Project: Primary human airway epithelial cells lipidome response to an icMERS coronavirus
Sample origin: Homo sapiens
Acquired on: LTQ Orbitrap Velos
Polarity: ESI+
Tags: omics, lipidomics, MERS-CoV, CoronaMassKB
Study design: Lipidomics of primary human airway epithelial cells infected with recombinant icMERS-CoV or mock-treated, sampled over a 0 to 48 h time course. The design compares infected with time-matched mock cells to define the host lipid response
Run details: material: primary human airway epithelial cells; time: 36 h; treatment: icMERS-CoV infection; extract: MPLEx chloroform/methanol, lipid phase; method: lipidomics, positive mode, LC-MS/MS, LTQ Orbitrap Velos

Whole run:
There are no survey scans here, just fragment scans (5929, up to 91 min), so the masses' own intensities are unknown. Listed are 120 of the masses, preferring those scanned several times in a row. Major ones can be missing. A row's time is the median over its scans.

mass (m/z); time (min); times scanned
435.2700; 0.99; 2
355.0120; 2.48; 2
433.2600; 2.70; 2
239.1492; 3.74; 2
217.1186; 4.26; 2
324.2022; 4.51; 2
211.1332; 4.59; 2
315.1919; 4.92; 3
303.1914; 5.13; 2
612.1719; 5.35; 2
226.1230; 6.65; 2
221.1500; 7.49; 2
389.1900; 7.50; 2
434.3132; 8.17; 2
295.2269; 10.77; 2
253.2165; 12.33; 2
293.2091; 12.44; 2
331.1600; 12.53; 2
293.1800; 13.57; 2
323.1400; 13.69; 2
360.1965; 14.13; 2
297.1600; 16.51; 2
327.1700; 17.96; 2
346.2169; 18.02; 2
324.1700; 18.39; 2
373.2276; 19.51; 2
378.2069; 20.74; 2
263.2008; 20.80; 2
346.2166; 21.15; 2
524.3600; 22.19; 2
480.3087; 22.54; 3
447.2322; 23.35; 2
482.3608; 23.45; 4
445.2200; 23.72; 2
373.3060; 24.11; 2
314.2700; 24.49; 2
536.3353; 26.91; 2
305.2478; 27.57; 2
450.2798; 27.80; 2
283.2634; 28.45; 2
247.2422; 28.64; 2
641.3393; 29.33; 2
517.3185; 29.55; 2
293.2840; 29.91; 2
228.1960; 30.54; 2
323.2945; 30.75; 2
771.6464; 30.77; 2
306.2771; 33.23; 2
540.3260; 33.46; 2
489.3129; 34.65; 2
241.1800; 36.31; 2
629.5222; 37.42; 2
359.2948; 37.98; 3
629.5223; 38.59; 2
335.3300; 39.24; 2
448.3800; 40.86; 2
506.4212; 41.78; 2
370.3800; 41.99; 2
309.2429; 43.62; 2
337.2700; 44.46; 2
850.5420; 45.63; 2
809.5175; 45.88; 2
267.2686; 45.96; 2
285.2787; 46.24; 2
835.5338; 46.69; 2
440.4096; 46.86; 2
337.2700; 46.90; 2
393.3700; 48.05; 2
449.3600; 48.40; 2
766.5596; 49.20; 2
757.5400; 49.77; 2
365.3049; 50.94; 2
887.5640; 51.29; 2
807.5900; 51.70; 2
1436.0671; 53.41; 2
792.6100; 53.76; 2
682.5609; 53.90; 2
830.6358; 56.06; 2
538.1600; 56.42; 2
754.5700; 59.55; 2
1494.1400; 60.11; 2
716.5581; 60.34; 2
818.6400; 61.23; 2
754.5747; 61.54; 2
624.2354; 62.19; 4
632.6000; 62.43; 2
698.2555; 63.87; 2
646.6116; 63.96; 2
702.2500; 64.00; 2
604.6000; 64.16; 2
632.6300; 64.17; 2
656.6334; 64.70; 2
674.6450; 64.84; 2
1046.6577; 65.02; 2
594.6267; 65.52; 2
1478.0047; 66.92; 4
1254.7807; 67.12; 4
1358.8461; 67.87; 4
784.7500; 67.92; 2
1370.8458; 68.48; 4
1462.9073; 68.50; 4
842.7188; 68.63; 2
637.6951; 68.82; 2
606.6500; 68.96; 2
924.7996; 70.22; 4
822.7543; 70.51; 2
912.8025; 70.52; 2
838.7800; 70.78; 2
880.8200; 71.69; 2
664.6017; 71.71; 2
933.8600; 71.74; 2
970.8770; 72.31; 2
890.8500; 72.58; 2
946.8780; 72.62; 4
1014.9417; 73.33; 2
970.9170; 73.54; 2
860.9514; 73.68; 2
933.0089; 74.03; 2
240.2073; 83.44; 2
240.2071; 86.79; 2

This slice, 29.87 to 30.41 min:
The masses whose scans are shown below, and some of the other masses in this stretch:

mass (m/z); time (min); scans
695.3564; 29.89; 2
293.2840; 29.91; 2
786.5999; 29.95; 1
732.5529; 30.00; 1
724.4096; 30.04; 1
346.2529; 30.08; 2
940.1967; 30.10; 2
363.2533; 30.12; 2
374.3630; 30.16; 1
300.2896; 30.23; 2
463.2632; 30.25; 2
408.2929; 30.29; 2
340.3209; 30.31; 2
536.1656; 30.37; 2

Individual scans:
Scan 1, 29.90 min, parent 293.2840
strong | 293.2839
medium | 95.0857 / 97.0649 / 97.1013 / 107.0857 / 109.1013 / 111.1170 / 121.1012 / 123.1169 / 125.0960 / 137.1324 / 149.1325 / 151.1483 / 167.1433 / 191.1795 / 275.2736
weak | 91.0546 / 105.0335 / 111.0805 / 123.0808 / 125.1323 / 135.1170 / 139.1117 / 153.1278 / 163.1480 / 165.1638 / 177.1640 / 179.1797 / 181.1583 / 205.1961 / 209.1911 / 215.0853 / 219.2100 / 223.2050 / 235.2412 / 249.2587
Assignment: Ion formula C20H37O+; adduct and structure open. Confidence 1.00.
Peaks:
- m/z 91.0546 C7H7+
- m/z 95.0857 C7H11+ (loss of C13H26O)
- m/z 97.0649 C6H9O+ (loss of C14H28)
- m/z 97.1013 C7H13+ (loss of C13H24O)
- m/z 107.0857 C8H11+ (loss of C12H26O)
- m/z 109.1013 C8H13+ (loss of C12H24O)
- m/z 111.0805 C7H11O+ (loss of C13H26)
- m/z 111.1170 C8H15+ (loss of C12H22O)
- m/z 121.1012 C9H13+ (loss of C11H24O)
- m/z 123.0808 C8H11O+ (loss of C12H26)
- m/z 123.1169 C9H15+ (loss of C11H22O)
- m/z 125.0960 C8H13O+ (loss of C12H24)
- m/z 125.1323 C9H17+ (loss of C11H20O)
- m/z 135.1170 C10H15+ (loss of C10H22O)
- m/z 137.1324 C10H17+ (loss of C10H20O)
- m/z 139.1117 C9H15O+ (loss of C11H22)
- m/z 149.1325 C11H17+ (loss of C9H20O)
- m/z 151.1483 C11H19+ (loss of C9H18O)
- m/z 153.1278 C10H17O+ (loss of C10H20)
- m/z 163.1480 C12H19+ (loss of C8H18O)
- m/z 165.1638 C12H21+ (loss of C8H16O)
- m/z 167.1433 C11H19O+ (loss of C9H18)
- m/z 177.1640 C13H21+ (loss of C7H16O)
- m/z 179.1797 C13H23+ (loss of C7H14O)
- m/z 181.1583 C12H21O+ (loss of C8H16)
- m/z 191.1795 C14H23+ (loss of C6H14O)
- m/z 205.1961 C15H25+ (loss of C5H12O)
- m/z 209.1911 C14H25O+ (loss of C6H12)
- m/z 219.2100 C16H27+ (loss of C4H10O)
- m/z 223.2050 C15H27O+ (loss of C5H10)
- m/z 235.2412 C17H31+ (loss of C3H6O)
- m/z 249.2587 C18H33+ (loss of C2H4O)
- m/z 275.2736 C20H35+ (loss of H2O)
- m/z 293.2839 C20H37O+ precursor

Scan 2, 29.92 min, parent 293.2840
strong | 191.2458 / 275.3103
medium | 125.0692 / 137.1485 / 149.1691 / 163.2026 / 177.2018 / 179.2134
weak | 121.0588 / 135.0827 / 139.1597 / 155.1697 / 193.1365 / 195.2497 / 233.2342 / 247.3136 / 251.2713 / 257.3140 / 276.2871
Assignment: Ion formula C20H37O+; adduct and structure open. This scan alone may not settle the call. Some main peaks are unassigned, so the spectrum may be mixed.

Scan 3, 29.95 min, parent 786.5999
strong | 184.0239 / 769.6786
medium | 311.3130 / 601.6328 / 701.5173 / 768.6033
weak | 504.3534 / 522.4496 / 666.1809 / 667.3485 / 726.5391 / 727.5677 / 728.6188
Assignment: Best ion formula, uncertain: C44H85NO8P+. Confidence 0.59.
Peaks:
- m/z 184.0239 C7H6NO5+
- m/z 727.5677 C42H80O7P+ (loss of C2H5NO)

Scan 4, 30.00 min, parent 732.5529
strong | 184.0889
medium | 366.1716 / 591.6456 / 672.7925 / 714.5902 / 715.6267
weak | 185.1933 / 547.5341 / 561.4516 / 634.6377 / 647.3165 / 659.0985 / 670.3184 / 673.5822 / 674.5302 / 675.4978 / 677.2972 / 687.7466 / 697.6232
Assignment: Best ion formula, uncertain: C40H79NO8P+. Confidence 0.82. Likely class: Glycerophospholipids.

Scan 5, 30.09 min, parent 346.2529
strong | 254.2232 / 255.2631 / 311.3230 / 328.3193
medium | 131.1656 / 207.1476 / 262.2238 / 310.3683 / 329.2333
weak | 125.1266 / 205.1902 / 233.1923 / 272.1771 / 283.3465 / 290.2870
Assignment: Best ion formula, uncertain: C25H32N+. This scan alone may not settle the call. Some main peaks are unassigned, so the spectrum may be mixed.

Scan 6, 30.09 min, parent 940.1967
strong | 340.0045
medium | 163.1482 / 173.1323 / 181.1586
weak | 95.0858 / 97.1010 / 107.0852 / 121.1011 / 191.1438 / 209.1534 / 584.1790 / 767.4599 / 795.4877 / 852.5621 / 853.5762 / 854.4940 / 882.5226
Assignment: By mass alone: 173.1323 C13H17+, 163.1482 C12H19+.

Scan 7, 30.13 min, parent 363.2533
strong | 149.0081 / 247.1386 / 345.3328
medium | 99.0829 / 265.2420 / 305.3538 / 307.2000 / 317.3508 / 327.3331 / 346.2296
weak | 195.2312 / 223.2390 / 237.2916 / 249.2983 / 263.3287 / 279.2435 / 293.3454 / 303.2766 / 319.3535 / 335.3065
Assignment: Best ion formula, uncertain: C22H35O4+. Some main peaks are unassigned, so the spectrum may be mixed.

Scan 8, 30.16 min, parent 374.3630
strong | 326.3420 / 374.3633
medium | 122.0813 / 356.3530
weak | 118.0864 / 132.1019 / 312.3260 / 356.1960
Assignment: [M+H]+ of C22H47NO3; a weak lead is N,N-bis(2-hydroxyethyl)octadecan-1-amine oxide, CCCCCCCCCCCCCCCCCC[N+]([O-])(CCO)CCO or something close to it. Confidence 0.64. Likely class: Organonitrogen compounds.
Peaks:
- m/z 118.0864 C5H12NO2+
- m/z 122.0813 C4H12NO3+
- m/z 326.3420 C21H44NO+ (loss of CH4O2)
- m/z 356.3530 C22H46NO2+ (loss of H2O)
- m/z 374.3633 C22H48NO3+ precursor

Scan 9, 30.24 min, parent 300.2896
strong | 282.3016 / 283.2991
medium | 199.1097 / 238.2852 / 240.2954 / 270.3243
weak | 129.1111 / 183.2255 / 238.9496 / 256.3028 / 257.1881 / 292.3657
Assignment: Ion formula C18H38NO2+; adduct and structure open. Some main peaks are unassigned, so the spectrum may be mixed.

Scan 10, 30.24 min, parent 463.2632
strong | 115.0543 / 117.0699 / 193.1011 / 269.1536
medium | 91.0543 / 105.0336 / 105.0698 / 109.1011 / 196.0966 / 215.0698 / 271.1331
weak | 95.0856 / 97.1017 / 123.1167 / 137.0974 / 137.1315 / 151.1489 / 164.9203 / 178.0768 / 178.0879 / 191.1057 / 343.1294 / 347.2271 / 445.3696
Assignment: Ranked ion formulas (unconfirmed): C25H39N2O4S+ 0.17; C21H39N2O9+ 0.08. By mass alone: 117.0699 C9H9+, 115.0543 C9H7+, 109.1011 C8H13+, 105.0698 C8H9+, 91.0543 C7H7+. Often a marker: 91.0543 (benzyl or tropylium); isomers are possible.

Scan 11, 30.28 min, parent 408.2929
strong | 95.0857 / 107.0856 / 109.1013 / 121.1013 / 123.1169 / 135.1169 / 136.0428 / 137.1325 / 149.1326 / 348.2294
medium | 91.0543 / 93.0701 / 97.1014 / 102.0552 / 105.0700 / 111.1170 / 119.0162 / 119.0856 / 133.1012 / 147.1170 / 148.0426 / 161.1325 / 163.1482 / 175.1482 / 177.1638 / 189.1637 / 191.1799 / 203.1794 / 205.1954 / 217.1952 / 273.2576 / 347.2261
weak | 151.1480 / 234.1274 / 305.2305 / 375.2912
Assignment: Ion C24H42NO2S+, likely [M+H]+ of C24H41NO2S; structure open. Confidence 0.93. Likely class: Prenol lipids.
Possible structures for C24H41NO2S [M+H]+ (probability):
- COC(=O)C(N)CSCC=C(C)CCC=C(C)CCC=C(C)CCC=C(C)C, p=0.33
- COC(=O)C(CS)NCC=C(C)CCC=C(C)CCC=C(C)CCC=C(C)C, p=0.05
- COC(=O)C(N)CSC(C=C(C)CCC=C(C)C)CC=C(C)CCC=C(C)C, p=0.03
- other, p=0.59
Peaks:
- m/z 91.0543 C7H7+
- m/z 93.0701 C7H9+
- m/z 95.0857 C7H11+
- m/z 97.1014 C7H13+
- m/z 102.0552 C4H8NO2+
- m/z 105.0700 C8H9+
- m/z 107.0856 C8H11+
- m/z 109.1013 C8H13+
- m/z 111.1170 C8H15+
- m/z 119.0162 C4H7O2S+
- m/z 119.0856 C9H11+
- m/z 121.1013 C9H13+
- m/z 123.1169 C9H15+
- m/z 133.1012 C10H13+
- m/z 135.1169 C10H15+
- m/z 136.0428 C4H10NO2S+
- m/z 137.1325 C10H17+
- m/z 147.1170 C11H15+
- m/z 148.0426 C5H10NO2S+
- m/z 149.1326 C11H17+
- m/z 151.1480 C11H19+
- m/z 161.1325 C12H17+
- m/z 163.1482 C12H19+
- m/z 175.1482 C13H19+
- m/z 177.1638 C13H21+
- m/z 189.1637 C14H21+
- m/z 191.1799 C14H23+
- m/z 203.1794 C15H23+
- m/z 205.1954 C15H25+
- m/z 217.1952 C16H25+ (loss of C8H17NO2S)
- m/z 273.2576 C20H33+ (loss of C4H9NO2S)
- m/z 347.2261 C21H33NOS+•

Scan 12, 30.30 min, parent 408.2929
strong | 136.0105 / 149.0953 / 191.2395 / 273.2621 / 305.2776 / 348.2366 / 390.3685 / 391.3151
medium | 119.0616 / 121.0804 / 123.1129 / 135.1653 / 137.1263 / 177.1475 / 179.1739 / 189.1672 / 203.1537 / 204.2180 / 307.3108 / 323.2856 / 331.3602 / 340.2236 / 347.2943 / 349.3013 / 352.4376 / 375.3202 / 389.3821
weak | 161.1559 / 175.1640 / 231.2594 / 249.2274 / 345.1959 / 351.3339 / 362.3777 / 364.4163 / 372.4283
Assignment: Ion formula C24H42NO2S+; adduct and structure open. This scan alone may not settle the call. Some main peaks are unassigned, so the spectrum may be mixed.

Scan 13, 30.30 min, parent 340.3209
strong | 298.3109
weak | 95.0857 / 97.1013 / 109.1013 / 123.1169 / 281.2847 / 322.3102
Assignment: Ion formula C21H42NO2+; adduct and structure open. Confidence 1.00.
Peaks:
- m/z 95.0857 C7H11+
- m/z 109.1013 C8H13+
- m/z 298.3109 C19H40NO+ (loss of C2H2O)
- m/z 322.3102 C21H40NO+ (loss of H2O)

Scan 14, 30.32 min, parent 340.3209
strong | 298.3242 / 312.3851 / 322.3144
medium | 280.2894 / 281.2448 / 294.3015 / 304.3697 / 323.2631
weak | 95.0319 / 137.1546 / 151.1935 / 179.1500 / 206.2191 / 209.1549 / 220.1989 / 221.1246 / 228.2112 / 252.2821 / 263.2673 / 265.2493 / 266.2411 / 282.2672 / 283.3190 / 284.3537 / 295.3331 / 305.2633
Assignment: Ion formula C21H42NO2+; adduct and structure open.

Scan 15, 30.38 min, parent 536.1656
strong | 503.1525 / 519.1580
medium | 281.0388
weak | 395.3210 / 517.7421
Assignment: Likely siloxane background ion. This scan alone may not settle the call. Confidence 0.93.

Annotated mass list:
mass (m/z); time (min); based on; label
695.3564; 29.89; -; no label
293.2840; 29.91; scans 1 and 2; C20H37O+
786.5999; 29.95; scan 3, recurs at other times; tentatively C44H85NO8P+ (perhaps background, or a peak's tail)
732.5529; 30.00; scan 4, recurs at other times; tentatively C40H79NO8P+ (perhaps background, or a peak's tail)
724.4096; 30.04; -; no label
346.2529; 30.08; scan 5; tentatively C25H32N+ (the spectrum may be mixed)
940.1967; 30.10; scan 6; no label
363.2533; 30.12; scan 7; tentatively C22H35O4+ (the spectrum may be mixed)
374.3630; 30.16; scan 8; tentatively N,N-bis(2-hydroxyethyl)octadecan-1-amine oxide or an isomer, C22H47NO3 [M+H]+, usually a lab contaminant
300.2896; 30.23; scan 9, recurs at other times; probably C18H38NO2+ (the spectrum may be mixed) (perhaps background, or a peak's tail)
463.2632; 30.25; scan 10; no label
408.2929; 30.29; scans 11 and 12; probably C24H41NO2S [M+H]+
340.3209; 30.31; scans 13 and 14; C21H42NO2+
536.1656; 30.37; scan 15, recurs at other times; probably a siloxane background ion (perhaps background, or a peak's tail)